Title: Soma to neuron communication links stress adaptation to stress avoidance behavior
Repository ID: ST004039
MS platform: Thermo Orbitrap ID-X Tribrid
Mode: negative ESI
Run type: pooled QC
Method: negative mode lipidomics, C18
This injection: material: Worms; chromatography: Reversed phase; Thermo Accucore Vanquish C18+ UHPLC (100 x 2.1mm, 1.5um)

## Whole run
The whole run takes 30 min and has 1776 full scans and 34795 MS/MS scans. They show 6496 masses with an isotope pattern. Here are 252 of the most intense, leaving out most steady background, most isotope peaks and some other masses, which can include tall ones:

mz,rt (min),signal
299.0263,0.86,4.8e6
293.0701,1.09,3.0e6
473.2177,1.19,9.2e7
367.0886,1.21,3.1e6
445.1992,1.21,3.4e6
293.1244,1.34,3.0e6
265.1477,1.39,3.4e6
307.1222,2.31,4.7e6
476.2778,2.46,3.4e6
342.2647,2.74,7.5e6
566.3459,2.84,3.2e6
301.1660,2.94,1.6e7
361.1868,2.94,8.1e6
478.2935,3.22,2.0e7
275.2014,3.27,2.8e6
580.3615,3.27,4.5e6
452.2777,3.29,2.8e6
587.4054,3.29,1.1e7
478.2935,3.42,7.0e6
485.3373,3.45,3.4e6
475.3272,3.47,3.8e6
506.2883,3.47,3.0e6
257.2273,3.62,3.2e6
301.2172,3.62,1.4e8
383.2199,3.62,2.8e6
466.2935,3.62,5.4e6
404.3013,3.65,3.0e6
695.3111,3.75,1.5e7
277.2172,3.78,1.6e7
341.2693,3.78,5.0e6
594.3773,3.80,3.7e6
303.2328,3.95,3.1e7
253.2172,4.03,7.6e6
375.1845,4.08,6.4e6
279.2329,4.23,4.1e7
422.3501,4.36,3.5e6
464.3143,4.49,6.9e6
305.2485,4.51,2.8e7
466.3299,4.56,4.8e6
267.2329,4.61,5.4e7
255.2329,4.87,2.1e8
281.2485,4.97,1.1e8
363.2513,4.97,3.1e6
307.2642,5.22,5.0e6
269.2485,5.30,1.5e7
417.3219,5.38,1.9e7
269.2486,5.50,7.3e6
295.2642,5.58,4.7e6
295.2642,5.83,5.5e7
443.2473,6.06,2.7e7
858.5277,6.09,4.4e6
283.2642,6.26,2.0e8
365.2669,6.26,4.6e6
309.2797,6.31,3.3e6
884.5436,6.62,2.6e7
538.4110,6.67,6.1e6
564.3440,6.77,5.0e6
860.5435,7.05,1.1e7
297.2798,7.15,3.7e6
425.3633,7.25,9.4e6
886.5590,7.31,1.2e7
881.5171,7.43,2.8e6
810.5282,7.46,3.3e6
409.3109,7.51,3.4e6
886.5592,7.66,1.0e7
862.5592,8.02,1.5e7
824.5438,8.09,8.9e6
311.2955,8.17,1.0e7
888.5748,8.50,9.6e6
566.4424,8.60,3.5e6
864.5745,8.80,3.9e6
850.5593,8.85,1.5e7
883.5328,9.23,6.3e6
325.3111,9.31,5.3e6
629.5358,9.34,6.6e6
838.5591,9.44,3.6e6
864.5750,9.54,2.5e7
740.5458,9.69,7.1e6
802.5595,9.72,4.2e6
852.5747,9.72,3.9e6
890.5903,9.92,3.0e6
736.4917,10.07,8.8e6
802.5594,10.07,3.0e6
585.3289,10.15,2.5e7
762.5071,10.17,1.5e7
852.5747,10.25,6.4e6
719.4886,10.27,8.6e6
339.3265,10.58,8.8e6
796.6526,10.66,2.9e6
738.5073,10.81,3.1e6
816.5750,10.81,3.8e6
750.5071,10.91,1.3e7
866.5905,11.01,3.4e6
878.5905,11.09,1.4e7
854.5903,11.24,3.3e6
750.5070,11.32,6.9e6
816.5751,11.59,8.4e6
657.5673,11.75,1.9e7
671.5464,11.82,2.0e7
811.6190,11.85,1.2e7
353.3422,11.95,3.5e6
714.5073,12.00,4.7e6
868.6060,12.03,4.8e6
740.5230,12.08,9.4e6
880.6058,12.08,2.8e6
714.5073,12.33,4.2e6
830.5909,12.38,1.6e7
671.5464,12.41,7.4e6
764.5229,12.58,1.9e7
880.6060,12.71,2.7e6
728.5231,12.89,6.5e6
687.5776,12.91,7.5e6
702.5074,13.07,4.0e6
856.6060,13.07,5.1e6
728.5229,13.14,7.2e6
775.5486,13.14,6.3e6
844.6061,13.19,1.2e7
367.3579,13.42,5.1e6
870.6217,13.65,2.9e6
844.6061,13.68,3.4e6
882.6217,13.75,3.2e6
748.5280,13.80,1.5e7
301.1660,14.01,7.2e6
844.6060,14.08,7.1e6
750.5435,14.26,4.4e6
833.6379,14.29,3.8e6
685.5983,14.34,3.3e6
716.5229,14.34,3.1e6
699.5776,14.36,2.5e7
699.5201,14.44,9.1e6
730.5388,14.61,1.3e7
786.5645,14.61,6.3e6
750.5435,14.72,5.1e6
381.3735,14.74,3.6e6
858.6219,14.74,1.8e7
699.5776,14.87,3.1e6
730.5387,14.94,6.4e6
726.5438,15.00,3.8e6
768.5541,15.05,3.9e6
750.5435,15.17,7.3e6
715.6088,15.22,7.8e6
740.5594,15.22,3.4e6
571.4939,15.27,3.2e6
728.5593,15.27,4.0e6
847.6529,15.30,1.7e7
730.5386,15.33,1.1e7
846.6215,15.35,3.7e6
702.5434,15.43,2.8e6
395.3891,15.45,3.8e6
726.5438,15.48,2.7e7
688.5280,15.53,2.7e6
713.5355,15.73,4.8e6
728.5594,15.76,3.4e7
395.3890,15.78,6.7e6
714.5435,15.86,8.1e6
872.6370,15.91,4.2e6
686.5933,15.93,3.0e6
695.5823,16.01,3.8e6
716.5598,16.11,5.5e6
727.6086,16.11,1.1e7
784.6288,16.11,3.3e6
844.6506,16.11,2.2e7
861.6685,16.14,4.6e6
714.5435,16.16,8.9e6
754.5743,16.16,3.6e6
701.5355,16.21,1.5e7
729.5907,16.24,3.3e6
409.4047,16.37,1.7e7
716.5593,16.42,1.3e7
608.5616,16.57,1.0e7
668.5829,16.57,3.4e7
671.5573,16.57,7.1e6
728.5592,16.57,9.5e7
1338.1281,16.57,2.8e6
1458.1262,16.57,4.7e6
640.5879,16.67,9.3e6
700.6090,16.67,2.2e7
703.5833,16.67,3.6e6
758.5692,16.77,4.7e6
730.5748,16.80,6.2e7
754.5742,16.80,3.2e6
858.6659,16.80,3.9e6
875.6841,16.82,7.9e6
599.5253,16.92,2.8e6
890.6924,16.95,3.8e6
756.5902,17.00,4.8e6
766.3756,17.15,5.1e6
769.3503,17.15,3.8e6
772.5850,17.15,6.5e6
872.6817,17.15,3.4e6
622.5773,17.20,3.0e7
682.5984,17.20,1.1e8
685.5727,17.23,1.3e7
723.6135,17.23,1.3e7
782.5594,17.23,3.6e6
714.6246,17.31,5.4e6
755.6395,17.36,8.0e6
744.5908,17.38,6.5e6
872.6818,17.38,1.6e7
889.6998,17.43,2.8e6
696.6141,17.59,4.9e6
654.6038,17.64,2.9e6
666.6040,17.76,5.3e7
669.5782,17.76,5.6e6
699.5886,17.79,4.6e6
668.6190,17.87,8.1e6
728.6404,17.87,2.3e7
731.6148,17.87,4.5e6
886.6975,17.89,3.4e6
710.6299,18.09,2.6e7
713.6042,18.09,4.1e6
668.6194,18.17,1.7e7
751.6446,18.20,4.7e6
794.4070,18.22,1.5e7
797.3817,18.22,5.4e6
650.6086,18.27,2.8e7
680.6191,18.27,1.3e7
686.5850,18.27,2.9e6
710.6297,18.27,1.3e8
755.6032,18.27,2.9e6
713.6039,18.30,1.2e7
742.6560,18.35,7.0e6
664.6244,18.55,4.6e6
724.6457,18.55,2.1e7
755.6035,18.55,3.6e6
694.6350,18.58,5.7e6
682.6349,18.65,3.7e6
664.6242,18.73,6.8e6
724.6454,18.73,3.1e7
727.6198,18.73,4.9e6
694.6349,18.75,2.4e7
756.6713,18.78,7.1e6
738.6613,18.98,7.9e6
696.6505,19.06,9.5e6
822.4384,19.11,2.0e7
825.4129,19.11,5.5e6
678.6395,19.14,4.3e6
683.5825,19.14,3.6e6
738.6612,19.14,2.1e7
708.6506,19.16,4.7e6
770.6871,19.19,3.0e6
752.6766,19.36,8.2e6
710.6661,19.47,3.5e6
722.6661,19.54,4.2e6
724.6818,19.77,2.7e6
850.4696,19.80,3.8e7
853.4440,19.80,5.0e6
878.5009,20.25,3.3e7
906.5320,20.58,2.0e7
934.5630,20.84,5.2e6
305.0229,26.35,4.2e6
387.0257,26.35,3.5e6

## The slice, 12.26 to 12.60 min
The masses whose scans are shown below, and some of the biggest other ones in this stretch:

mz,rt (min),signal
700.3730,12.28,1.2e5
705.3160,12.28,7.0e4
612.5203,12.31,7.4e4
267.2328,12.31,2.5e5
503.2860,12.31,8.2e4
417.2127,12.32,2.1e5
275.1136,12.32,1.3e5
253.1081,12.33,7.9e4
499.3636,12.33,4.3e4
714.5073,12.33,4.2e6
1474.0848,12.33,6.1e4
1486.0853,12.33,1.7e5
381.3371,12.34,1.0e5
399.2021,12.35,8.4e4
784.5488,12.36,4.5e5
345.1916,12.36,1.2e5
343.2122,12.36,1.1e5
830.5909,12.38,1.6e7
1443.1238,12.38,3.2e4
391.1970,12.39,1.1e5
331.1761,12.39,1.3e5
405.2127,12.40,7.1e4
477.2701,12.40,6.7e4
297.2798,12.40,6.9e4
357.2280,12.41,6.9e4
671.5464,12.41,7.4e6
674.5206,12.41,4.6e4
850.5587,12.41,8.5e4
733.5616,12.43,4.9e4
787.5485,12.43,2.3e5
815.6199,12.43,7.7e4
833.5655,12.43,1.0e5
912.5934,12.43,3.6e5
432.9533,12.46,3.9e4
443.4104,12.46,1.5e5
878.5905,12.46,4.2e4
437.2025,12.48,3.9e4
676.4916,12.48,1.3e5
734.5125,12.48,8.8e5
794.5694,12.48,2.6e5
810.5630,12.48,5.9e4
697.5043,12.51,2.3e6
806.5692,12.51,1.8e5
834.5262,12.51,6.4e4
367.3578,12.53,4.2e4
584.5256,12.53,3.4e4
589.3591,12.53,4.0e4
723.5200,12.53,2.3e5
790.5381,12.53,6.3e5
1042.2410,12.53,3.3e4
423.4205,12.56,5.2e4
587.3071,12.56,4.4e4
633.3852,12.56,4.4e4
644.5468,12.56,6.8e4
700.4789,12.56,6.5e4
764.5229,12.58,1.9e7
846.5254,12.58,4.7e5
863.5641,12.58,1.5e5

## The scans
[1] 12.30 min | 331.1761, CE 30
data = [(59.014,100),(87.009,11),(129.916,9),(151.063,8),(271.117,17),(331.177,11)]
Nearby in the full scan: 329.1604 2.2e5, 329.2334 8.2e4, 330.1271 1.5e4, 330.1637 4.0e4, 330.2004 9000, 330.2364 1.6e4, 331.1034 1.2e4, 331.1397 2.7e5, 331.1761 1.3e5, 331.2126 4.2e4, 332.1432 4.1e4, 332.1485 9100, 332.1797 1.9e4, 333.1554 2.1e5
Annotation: Composition C16H27O7-; not identified further. Estimated probability 0.98.
Peak formulas, by exact mass:
  59.014 C2H3O2-
  87.009 C3H3O3-
  331.177 precursor

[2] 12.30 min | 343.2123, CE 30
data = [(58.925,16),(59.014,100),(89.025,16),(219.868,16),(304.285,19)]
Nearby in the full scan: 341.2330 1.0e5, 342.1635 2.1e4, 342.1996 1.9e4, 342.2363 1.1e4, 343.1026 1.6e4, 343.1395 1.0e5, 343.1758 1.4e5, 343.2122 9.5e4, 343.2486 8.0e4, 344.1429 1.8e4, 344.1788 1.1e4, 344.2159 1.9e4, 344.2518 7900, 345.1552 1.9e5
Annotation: Composition C18H31O6-; not identified further. Estimated probability 0.98.
Peak formulas, by exact mass:
  59.014 C2H3O2-
  89.025 C3H5O3-

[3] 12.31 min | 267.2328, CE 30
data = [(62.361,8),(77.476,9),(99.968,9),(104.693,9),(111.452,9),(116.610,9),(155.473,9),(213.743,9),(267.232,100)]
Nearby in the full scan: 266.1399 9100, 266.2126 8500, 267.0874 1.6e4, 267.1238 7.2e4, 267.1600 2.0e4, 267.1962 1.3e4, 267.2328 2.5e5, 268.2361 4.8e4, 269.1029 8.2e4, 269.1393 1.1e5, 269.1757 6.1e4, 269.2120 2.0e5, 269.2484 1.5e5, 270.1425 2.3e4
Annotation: Composition C17H31O2-; not identified further. This scan alone may not settle the call.

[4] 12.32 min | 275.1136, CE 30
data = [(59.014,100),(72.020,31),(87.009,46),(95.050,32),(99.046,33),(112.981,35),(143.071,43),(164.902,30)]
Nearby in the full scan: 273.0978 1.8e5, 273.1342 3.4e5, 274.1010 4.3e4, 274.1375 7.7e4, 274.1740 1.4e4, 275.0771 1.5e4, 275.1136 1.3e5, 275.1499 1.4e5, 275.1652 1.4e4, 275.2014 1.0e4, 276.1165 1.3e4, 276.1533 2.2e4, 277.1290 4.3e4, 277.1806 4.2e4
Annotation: Tentative composition C12H19O7-. Estimated probability 0.62. The spectrum may be mixed.
Peak formulas, by exact mass:
  59.014 C2H3O2-
  87.009 C3H3O3-
  95.050 C6H7O-
  99.046 C5H7O2-
  143.071 C7H11O3-

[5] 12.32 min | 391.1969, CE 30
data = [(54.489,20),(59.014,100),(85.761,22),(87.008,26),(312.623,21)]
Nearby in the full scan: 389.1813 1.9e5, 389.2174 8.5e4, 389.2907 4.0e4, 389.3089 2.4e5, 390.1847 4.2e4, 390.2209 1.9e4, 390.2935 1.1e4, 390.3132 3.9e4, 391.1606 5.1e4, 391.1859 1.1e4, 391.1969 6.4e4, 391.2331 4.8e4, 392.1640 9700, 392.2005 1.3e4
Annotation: Tentative composition C18H31O9-. Estimated probability 0.83. The spectrum may be mixed.
Peak formulas, by exact mass:
  59.014 C2H3O2-
  87.008 C3H3O3-

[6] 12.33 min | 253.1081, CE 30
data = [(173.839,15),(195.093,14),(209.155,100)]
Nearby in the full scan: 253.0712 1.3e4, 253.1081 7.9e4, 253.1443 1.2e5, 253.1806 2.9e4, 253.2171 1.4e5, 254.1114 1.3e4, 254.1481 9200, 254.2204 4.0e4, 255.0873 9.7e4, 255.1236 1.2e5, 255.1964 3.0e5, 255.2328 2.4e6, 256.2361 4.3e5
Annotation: Tentative composition C13H17O5-. Another ion of the same compound would help confirm this. The spectrum may be mixed.

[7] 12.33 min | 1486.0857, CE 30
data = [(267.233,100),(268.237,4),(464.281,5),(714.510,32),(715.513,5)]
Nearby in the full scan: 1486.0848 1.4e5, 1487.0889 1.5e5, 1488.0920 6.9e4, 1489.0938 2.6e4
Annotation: Tentative composition C82H155N2O16P2-. Another ion of the same compound would help confirm this. Estimated probability 0.50.
Peak formulas, by exact mass:
  267.233 C17H31O2-
  464.281 C29H38NO4-

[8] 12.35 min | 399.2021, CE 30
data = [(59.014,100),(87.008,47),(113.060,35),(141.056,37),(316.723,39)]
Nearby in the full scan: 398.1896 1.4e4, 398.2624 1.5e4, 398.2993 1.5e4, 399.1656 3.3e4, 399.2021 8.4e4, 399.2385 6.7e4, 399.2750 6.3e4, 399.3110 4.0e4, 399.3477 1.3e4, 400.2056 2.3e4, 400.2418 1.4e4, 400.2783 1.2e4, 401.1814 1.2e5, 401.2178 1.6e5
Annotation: Tentative composition C20H31O8-. Estimated probability 0.86. The spectrum may be mixed.
Peak formulas, by exact mass:
  59.014 C2H3O2-
  87.008 C3H3O3-
  113.060 C6H9O2-
  141.056 C7H9O3-

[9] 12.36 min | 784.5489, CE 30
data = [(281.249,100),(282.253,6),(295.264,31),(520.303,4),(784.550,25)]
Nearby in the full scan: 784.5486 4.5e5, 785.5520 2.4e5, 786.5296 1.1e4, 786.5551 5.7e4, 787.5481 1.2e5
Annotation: Tentative composition C43H79NO9P-. Estimated probability 0.66.
Peak formulas, by exact mass:
  281.249 C18H33O2-
  295.264 C19H35O2-
  784.550 precursor
Candidates for C43H80NO9P [M-H]-, with the chance of each:
  CCCCCCCCC=CCCCCCCCC(=O)OCC(COP(=O)(O)OCCNC(C)=O)OC(=O)CCCCCCCC=CCCCCCCCC, p=7%
  CCCCCCCCC=CCCCCCCCC(=O)OCC(COP(=O)(O)OCC(N)C(C)=O)OC(=O)CCCCCCCC=CCCCCCCCC, p=3%
  CCCCCCC=CCCCCCCCCCC(=O)OCC(COP(=O)(O)OCCNC(=O)CCCCCCCC=CCCCCCCCC)OC(C)=O, p=3%
  none of these, p=87%

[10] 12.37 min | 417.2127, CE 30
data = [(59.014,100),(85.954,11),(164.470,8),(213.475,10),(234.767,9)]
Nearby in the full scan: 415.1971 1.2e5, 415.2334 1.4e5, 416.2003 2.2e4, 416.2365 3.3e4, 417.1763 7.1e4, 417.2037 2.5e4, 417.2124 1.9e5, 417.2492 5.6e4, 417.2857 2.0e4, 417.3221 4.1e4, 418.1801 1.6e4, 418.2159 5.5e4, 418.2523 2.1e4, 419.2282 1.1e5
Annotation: Composition C20H33O9-; not identified further. This scan alone may not settle the call. Estimated probability 0.95. The spectrum may be mixed.
Peak formulas, by exact mass:
  59.014 C2H3O2-

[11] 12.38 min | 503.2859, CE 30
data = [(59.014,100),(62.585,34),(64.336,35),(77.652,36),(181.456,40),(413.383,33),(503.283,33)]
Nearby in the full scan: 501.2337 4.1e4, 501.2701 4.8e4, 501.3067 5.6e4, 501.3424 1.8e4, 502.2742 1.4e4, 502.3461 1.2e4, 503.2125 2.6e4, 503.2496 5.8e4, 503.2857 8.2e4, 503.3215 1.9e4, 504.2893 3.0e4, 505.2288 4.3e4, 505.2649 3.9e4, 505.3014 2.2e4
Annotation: Tentative composition C25H43O10-. Another ion of the same compound would help confirm this. Some main peaks are unassigned, so the spectrum may be mixed. The spectrum may be mixed.

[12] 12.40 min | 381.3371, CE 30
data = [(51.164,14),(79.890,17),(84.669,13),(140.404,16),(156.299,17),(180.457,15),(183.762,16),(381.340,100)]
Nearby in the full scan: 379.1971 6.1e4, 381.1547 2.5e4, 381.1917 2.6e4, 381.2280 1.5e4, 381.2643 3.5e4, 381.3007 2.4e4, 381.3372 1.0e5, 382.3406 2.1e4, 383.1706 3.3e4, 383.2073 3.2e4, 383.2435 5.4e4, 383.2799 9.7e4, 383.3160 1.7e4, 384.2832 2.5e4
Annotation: Tentative composition C24H45O3-. This scan alone may not settle the call. Some main peaks are unassigned, so the spectrum may be mixed. The spectrum may be mixed.

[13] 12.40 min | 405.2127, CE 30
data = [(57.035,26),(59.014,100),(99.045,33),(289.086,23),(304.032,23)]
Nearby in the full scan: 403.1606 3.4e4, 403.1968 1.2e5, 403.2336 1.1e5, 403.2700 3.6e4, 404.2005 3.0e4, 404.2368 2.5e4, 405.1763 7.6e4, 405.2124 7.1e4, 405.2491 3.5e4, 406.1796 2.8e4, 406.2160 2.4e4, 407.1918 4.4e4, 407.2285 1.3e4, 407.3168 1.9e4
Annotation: Tentative composition C19H33O9-. Estimated probability 0.71. The spectrum may be mixed.
Peak formulas, by exact mass:
  57.035 C3H5O-
  59.014 C2H3O2-
  99.045 C5H7O2-

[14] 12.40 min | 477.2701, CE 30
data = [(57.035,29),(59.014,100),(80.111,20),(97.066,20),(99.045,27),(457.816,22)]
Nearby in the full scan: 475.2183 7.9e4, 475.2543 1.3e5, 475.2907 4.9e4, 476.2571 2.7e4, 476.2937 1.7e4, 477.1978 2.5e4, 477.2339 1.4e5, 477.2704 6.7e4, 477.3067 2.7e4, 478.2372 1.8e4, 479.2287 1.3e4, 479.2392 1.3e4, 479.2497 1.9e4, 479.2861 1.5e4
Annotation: Tentative composition C23H41O10-. Another ion of the same compound would help confirm this. Estimated probability 0.82. The spectrum may be mixed.
Peak formulas, by exact mass:
  57.035 C3H5O-
  59.014 C2H3O2-
  97.066 C6H9O-
  99.045 C5H7O2-

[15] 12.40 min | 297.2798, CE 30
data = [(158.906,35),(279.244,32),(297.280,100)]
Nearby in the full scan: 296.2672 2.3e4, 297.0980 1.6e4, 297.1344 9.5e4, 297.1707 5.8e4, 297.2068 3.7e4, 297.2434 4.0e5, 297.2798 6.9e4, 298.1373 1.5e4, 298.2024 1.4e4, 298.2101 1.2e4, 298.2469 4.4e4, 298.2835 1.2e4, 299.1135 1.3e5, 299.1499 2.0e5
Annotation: Tentative composition C19H37O2-. Possibly formed in the source. The spectrum may be mixed.

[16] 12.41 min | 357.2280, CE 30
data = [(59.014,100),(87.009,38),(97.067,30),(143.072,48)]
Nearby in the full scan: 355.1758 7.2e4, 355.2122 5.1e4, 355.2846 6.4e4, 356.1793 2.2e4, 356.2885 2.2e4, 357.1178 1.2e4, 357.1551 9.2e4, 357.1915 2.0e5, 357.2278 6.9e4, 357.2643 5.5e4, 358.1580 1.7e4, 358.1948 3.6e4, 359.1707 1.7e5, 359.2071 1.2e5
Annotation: Tentative composition C19H33O6-. Estimated probability 0.64. The spectrum may be mixed.
Peak formulas, by exact mass:
  59.014 C2H3O2-
  87.009 C3H3O3-
  97.067 C6H9O-
  143.072 C7H11O3-

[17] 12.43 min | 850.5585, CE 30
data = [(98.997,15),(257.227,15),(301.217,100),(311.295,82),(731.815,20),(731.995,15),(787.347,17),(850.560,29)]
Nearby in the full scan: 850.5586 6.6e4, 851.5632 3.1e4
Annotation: C47H81NO10P-; most likely C46H80NO8P as [M+HCOO]-. No structure assigned. Estimated probability 0.83.
Peak formulas, by exact mass:
  257.227 C19H29-
  301.217 C20H29O2-
  311.295 C20H39O2-
  850.560 precursor

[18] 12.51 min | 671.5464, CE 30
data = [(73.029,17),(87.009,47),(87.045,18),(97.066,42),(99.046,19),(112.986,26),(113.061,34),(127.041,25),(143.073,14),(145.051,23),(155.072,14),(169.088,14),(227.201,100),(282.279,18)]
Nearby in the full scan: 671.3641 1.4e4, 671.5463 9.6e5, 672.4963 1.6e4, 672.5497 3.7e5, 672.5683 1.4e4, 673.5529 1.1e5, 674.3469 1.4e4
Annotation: Level 4: C39H75O8-.
Peak formulas, by exact mass:
  73.029 C3H5O2-
  87.009 C3H3O3-
  87.045 C4H7O2-
  97.066 C6H9O-
  99.046 C5H7O2-
  113.061 C6H9O2-
  127.041 C6H7O3-
  145.051 C6H9O4-
  169.088 C9H13O3-
  227.201 C14H27O2-

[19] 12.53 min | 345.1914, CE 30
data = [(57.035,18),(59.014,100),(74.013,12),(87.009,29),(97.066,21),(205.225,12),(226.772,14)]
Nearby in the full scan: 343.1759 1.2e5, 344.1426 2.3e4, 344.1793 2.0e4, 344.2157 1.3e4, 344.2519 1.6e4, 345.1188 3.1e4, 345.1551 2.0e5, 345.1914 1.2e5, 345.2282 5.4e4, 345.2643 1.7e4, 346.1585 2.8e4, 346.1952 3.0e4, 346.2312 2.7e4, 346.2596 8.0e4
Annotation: Composition C17H29O7-; not identified further. Estimated probability 0.96.
Peak formulas, by exact mass:
  57.035 C3H5O-
  59.014 C2H3O2-
  87.009 C3H3O3-
  97.066 C6H9O-

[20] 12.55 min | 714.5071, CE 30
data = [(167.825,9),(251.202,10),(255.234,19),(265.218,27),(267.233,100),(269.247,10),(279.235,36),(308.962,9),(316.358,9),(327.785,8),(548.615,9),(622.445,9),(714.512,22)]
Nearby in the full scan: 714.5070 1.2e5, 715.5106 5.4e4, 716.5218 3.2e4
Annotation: C39H73NO8P-; most likely C39H74NO8P as [M-H]-. No structure assigned. Estimated probability 0.95. Class: Glycerophospholipids.
Peak formulas, by exact mass:
  251.202 C16H27O2-
  267.233 C17H31O2-
  622.445 C32H65NO8P- loss of C7H8
  714.512 precursor

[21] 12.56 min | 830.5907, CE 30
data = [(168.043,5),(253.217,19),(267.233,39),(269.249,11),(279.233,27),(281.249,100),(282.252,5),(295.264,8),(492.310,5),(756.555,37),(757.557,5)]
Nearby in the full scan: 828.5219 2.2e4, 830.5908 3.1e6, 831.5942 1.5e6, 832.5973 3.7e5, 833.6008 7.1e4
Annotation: [M+CH3COO]- of PC 17:1_18:1, C43H82NO8P (rule-based lipid annotation).
Peak formulas, by exact mass:
  168.043 C4H11NO4P-
  253.217 C16H29O2-
  267.233 C17H31O2-
  269.249 C17H33O2-
  279.233 C18H31O2-
  281.249 C18H33O2-
  295.264 C19H35O2-
  492.310 C24H47NO7P-
  756.555 C42H79NO8P- loss of C3H6O2

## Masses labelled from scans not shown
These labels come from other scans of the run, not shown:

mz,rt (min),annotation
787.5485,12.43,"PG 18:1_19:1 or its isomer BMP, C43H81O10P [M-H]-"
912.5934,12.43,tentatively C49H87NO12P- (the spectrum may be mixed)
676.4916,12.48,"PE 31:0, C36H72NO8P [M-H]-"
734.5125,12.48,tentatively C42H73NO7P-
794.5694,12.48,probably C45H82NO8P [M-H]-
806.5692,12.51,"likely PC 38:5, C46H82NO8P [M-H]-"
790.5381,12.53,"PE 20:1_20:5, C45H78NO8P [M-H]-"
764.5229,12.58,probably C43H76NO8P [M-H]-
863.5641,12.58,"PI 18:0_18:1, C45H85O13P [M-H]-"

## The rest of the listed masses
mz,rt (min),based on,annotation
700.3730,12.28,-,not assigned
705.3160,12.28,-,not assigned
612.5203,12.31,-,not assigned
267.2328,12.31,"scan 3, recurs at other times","probably C17H31O2- (perhaps background, or a peak's tail)"
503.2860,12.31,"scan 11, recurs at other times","tentatively C25H43O10- (the spectrum may be mixed) (perhaps background, or a peak's tail)"
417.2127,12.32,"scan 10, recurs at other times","probably C20H33O9- (the spectrum may be mixed) (perhaps background, or a peak's tail)"
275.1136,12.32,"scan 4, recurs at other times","tentatively C12H19O7- (the spectrum may be mixed) (perhaps background, or a peak's tail)"
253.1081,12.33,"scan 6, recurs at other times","tentatively C13H17O5- (the spectrum may be mixed) (perhaps background, or a peak's tail)"
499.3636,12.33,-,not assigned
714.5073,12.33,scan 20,probably C39H74NO8P [M-H]-
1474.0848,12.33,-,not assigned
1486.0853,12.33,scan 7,tentatively C82H155N2O16P2-
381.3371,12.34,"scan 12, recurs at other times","tentatively C24H45O3- (the spectrum may be mixed) (perhaps background, or a peak's tail)"
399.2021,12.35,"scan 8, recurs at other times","tentatively C20H31O8- (the spectrum may be mixed) (perhaps background, or a peak's tail)"
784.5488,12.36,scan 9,tentatively C43H79NO9P-
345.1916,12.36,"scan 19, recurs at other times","C17H29O7- (perhaps background, or a peak's tail)"
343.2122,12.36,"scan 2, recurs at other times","C18H31O6- (perhaps background, or a peak's tail)"
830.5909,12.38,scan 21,"PC 17:1_18:1, C43H82NO8P [M+CH3COO]-"
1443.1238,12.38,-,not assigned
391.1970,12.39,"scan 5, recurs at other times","tentatively C18H31O9- (the spectrum may be mixed) (perhaps background, or a peak's tail)"
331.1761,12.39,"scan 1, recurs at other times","C16H27O7- (perhaps background, or a peak's tail)"
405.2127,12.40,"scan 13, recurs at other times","tentatively C19H33O9- (the spectrum may be mixed) (perhaps background, or a peak's tail)"
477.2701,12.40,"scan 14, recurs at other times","tentatively C23H41O10- (the spectrum may be mixed) (perhaps background, or a peak's tail)"
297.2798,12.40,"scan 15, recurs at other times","tentatively C19H37O2- (the spectrum may be mixed) (perhaps background, or a peak's tail)"
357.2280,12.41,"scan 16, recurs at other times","tentatively C19H33O6- (the spectrum may be mixed) (perhaps background, or a peak's tail)"
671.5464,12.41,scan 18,C39H75O8-
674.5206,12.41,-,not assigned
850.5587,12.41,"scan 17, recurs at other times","probably C46H80NO8P [M+HCOO]- (perhaps background, or a peak's tail)"
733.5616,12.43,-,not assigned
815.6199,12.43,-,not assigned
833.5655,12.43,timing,probably [M+NO3]- of the molecule that gives 830.5909 (PC 17:1_18:1)
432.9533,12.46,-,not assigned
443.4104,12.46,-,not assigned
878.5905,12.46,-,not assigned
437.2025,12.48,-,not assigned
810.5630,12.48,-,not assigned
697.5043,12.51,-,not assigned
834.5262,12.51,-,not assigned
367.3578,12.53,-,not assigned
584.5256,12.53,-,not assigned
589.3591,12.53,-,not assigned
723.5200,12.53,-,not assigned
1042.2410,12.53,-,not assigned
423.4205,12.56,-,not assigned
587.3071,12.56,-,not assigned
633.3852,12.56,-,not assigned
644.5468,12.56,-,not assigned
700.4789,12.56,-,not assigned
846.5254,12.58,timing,probably [M-H+CH3COONa]- of the molecule that gives 764.5229 (C43H76NO8P)

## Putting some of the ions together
- At 12.38 min, 2 masses probably come from one molecule, PC 17:1_18:1 (C43H82NO8P): 830.5909 [M+CH3COO]- and 833.5655 [M+NO3]-.
- At 12.58 min, 2 masses probably come from one molecule, C43H76NO8P: 764.5229 [M-H]- and 846.5254 [M-H+CH3COONa]-.